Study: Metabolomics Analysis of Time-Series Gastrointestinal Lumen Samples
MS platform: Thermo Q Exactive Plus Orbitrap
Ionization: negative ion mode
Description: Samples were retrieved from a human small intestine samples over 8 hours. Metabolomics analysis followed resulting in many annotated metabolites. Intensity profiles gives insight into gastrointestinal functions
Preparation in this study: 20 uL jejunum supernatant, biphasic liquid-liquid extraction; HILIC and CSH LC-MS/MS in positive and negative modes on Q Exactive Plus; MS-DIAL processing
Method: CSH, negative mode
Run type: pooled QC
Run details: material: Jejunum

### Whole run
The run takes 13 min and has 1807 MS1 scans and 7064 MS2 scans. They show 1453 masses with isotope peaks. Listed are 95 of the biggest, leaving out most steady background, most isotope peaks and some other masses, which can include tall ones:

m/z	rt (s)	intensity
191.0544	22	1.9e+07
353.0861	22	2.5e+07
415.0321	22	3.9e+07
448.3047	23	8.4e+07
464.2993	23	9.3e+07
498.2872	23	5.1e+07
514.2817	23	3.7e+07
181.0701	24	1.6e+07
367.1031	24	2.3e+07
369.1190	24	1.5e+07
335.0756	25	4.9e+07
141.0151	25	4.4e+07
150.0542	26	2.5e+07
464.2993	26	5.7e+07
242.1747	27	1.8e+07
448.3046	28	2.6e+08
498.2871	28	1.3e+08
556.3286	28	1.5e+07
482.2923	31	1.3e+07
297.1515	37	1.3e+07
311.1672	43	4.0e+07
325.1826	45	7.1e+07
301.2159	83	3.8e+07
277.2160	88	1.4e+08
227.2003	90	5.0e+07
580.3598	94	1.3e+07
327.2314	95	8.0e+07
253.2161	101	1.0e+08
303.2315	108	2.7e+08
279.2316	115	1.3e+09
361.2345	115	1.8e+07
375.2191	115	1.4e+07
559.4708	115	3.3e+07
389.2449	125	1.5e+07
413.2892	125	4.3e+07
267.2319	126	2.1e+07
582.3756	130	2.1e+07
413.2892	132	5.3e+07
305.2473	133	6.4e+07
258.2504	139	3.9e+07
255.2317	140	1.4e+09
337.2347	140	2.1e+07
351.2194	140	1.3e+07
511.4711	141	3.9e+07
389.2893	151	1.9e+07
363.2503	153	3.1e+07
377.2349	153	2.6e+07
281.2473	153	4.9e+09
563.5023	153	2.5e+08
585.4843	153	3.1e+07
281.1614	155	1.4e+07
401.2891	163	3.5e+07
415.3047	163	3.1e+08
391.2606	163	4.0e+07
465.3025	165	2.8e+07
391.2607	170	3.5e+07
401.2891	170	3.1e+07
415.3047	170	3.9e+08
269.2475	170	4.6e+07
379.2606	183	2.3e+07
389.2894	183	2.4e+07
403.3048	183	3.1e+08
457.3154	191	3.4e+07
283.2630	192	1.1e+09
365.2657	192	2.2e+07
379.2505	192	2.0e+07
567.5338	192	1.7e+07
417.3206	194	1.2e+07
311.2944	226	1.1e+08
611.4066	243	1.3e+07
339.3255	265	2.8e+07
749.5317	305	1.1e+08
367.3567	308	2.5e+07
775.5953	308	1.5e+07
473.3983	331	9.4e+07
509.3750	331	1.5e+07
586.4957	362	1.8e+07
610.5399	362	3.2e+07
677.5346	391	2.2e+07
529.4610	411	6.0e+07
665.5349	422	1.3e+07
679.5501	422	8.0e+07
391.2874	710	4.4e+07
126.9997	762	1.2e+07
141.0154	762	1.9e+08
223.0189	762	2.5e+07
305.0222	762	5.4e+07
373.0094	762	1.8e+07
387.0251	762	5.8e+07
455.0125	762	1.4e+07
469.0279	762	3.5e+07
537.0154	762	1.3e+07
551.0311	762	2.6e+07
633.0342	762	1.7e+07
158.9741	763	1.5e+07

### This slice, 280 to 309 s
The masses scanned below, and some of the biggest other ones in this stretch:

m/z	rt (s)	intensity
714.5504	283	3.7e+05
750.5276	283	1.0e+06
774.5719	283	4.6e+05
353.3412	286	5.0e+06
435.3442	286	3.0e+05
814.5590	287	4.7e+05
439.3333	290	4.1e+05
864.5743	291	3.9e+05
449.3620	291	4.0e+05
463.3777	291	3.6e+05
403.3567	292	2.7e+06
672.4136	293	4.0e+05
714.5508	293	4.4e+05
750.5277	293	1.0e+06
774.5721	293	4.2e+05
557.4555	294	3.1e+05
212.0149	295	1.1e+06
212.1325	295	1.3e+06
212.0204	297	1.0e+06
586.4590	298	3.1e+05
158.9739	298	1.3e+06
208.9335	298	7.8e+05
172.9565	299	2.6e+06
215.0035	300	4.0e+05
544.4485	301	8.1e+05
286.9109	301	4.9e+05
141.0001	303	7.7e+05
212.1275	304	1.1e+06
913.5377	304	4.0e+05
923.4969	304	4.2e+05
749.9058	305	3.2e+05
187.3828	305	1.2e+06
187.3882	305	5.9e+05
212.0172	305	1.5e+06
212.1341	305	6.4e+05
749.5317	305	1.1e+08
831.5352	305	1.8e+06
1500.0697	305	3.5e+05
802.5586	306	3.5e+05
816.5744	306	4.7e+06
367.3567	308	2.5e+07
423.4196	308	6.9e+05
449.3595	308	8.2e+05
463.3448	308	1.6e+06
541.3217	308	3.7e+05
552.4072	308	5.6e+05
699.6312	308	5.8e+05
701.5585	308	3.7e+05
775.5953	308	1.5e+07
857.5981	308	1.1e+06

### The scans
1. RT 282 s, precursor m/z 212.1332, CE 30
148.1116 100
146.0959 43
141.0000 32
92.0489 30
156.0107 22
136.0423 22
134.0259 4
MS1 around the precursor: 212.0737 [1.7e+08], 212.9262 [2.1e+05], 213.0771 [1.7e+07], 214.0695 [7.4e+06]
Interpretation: Unassigned. The spectrum may be mixed.

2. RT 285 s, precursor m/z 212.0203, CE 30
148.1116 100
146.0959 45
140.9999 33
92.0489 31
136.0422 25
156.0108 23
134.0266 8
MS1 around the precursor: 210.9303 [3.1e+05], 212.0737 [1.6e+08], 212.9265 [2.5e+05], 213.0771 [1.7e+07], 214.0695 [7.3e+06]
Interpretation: No annotation. The spectrum may be mixed.

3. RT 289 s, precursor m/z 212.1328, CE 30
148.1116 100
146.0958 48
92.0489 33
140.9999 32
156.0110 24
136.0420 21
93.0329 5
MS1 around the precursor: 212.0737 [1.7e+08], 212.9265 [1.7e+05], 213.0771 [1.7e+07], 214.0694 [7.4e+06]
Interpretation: No confident match or formula. The spectrum may be mixed.

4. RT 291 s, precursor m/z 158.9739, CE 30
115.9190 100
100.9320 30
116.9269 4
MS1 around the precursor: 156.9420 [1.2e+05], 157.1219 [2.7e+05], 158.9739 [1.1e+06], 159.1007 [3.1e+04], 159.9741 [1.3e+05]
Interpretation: Reads as inorganic or metal-containing ion. (p = 0.80)

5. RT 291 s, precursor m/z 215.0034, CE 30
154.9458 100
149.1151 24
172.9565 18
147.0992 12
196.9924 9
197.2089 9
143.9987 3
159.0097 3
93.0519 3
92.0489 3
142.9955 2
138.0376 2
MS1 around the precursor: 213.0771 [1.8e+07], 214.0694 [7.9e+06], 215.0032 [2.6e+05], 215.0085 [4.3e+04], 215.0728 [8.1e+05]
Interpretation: Candidate ion formulas, none certain: C10H9Cl2O-, score 0.48; C8H8ClN2OS-, score 0.31. The spectrum may be mixed.

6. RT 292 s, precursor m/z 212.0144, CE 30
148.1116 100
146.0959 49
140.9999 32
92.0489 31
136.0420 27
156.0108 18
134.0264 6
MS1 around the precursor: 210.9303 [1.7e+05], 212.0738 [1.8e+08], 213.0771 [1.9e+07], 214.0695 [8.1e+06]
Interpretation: Unknown. The spectrum may be mixed.

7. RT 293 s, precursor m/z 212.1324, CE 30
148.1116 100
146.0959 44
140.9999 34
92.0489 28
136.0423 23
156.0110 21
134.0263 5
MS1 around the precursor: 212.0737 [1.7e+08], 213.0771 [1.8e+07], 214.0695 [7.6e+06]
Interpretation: No annotation. The spectrum may be mixed.

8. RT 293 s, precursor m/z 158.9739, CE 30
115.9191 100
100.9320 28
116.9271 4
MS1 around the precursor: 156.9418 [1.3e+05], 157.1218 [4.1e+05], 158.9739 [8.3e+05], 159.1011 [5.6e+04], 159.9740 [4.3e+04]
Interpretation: Reads as inorganic or metal-containing ion. (p = 0.80)

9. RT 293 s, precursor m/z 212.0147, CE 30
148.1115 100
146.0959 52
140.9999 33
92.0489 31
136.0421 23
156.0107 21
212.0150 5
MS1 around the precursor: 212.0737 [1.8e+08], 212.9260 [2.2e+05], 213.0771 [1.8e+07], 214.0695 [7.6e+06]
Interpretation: Unassigned. The spectrum may be mixed.

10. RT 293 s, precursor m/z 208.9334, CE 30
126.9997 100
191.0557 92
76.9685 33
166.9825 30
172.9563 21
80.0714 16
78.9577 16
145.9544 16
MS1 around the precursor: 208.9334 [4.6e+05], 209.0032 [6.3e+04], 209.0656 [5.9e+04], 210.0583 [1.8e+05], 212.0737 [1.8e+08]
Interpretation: Tentative composition C7H4Cl3O-. A better scan would help confirm this. Much of the strong signal is not assigned to this ion.

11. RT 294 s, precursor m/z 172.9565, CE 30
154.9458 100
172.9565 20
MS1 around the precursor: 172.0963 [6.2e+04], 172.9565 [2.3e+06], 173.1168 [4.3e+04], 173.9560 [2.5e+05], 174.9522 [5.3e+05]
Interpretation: Tentative composition C7H3Cl2O-. Possibly formed in the source. (p = 0.83)

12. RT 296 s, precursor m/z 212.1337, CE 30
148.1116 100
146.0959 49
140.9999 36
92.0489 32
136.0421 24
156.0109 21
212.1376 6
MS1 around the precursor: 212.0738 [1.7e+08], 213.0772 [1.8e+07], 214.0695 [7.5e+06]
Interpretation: Unknown. The spectrum may be mixed.

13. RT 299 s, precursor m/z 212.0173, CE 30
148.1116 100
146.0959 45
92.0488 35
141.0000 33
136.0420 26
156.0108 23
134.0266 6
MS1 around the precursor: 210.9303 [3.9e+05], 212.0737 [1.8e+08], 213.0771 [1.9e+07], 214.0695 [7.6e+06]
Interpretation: No confident match or formula. The spectrum may be mixed.

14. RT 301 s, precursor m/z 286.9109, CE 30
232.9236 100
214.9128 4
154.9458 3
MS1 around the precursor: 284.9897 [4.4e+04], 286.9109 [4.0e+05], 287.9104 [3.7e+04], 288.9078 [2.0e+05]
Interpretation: Reads as inorganic or metal-containing ion. A better scan would help confirm this. (p = 0.78)

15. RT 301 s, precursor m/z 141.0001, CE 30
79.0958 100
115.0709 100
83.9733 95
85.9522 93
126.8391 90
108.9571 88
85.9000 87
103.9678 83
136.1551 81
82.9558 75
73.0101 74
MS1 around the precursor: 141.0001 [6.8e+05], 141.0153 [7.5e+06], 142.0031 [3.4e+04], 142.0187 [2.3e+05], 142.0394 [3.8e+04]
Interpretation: Reads as inorganic or metal-containing ion. (p = 0.65) The spectrum may be mixed.

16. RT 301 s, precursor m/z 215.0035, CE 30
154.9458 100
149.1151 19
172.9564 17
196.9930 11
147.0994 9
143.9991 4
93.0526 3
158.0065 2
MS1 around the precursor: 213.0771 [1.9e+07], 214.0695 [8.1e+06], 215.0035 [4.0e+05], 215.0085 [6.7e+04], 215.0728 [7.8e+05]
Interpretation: Candidate ion formulas, none certain: C8H8ClN2OS-, score 0.44; C10H9Cl2O-, score 0.32; C7H8N2O2PS-, score 0.09. The spectrum may be mixed.

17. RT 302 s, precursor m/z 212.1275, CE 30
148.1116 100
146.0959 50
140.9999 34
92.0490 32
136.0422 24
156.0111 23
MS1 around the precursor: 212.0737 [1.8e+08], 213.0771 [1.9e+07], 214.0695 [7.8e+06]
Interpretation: Losses from the precursor: CH2O2 + H2O to 148.1116. The spectrum may be mixed.

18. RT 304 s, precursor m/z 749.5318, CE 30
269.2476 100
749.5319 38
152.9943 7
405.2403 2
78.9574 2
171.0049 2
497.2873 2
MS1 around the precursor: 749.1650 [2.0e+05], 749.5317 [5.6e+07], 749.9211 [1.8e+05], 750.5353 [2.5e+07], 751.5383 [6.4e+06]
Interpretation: Fragments are those of a phosphatidylglycerol (or its isomer BMP). Mass fits PG 17:0_17:0, C40H79O10P, as [M-H]-. The spectrum gives chain length, not branching or attachment site.
Peaks: m/z 152.9943 C3H6O5P- | m/z 269.2476 C17H33O2- | m/z 749.5319 C40H78O10P- (precursor)

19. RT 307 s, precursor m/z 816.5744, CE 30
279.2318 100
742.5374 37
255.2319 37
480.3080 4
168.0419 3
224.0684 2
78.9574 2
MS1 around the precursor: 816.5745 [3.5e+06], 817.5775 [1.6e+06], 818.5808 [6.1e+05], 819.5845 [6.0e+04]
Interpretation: PC 16:0_18:2, C42H80NO8P, [M+CH3COO]-; phosphatidylcholine by its class-specific fragments.
Peaks: m/z 255.2319 C16H31O2- | m/z 279.2318 C18H31O2- | m/z 742.5374 C41H77NO8P-

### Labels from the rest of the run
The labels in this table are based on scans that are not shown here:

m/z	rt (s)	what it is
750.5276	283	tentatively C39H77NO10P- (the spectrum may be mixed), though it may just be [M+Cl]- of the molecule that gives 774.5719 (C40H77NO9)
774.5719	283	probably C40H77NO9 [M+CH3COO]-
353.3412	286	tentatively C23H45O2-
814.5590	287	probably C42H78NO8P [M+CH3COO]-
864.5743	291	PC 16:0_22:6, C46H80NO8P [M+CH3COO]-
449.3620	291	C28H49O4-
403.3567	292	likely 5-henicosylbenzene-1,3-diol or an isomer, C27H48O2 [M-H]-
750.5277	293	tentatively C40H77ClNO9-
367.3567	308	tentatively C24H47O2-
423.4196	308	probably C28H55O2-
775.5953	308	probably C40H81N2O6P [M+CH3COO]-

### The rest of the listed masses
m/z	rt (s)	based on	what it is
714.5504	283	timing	probably [M-H]- of the molecule that gives 774.5719 (C40H77NO9)
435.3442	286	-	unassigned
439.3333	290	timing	probably [M+Cl]- of the molecule that gives 403.3567 (likely 5-henicosylbenzene-1,3-diol or an isomer)
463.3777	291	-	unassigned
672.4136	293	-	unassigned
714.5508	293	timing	probably [M-H]- of the molecule that gives 750.5277 (tentatively C40H77NO9)
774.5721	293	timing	probably [M+CH3COO]- of the molecule that gives 750.5277 (tentatively C40H77NO9)
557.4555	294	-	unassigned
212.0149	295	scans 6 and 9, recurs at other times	unassigned (perhaps background, or a peak's tail)
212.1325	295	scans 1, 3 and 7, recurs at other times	unassigned (perhaps background, or a peak's tail)
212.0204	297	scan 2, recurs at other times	unassigned (perhaps background, or a peak's tail)
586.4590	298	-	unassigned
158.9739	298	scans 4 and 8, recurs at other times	probably an inorganic or metal-containing ion (perhaps background, or a peak's tail)
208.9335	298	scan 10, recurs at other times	tentatively C7H4Cl3O- (the spectrum may be mixed) (perhaps background, or a peak's tail)
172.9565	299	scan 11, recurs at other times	tentatively C7H3Cl2O- (perhaps background, or a peak's tail)
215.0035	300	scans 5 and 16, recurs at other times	unassigned (perhaps background, or a peak's tail)
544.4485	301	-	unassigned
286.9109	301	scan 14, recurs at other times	probably an inorganic or metal-containing ion (perhaps background, or a peak's tail)
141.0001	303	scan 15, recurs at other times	probably an inorganic or metal-containing ion (perhaps background, or a peak's tail)
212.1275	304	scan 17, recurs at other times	unassigned (perhaps background, or a peak's tail)
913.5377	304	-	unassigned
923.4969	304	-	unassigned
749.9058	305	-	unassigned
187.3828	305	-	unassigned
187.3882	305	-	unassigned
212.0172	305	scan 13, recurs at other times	unassigned (perhaps background, or a peak's tail)
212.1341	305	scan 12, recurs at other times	unassigned (perhaps background, or a peak's tail)
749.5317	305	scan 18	PG 17:0_17:0 or its isomer BMP, C40H79O10P [M-H]-
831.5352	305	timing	probably [M-H+CH3COONa]- of the molecule that gives 749.5317 (PG 17:0_17:0 or its isomer BMP)
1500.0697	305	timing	probably [2M-H]- of the molecule that gives 749.5317 (PG 17:0_17:0 or its isomer BMP)
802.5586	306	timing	probably [M+HCOO]- of the molecule that gives 816.5744 (PC 16:0_18:2)
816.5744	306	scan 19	PC 16:0_18:2, C42H80NO8P [M+CH3COO]-
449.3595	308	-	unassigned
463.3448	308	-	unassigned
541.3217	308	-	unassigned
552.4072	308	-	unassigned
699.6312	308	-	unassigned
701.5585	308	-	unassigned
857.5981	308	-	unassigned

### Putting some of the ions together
- At 283 s, 2 masses probably come from one molecule, C40H77NO9: 774.5719 [M+CH3COO]- and 714.5504 [M-H]-.
- At 292 s, 2 masses probably come from one molecule, likely 5-henicosylbenzene-1,3-diol or an isomer (C27H48O2): 403.3567 [M-H]- and 439.3333 [M+Cl]-.
- At 293 s, 3 masses probably come from one molecule, C40H77NO9: 750.5277 [M+Cl]-, 714.5508 [M-H]- and 774.5721 [M+CH3COO]-.
- At 305 s, 3 masses probably come from one molecule, PG 17:0_17:0 or its isomer BMP (C40H79O10P): 749.5317 [M-H]-, 831.5352 [M-H+CH3COONa]- and 1500.0697 [2M-H]-.
- At 306 s, 2 masses probably come from one molecule, PC 16:0_18:2 (C42H80NO8P): 816.5744 [M+CH3COO]- and 802.5586 [M+HCOO]-.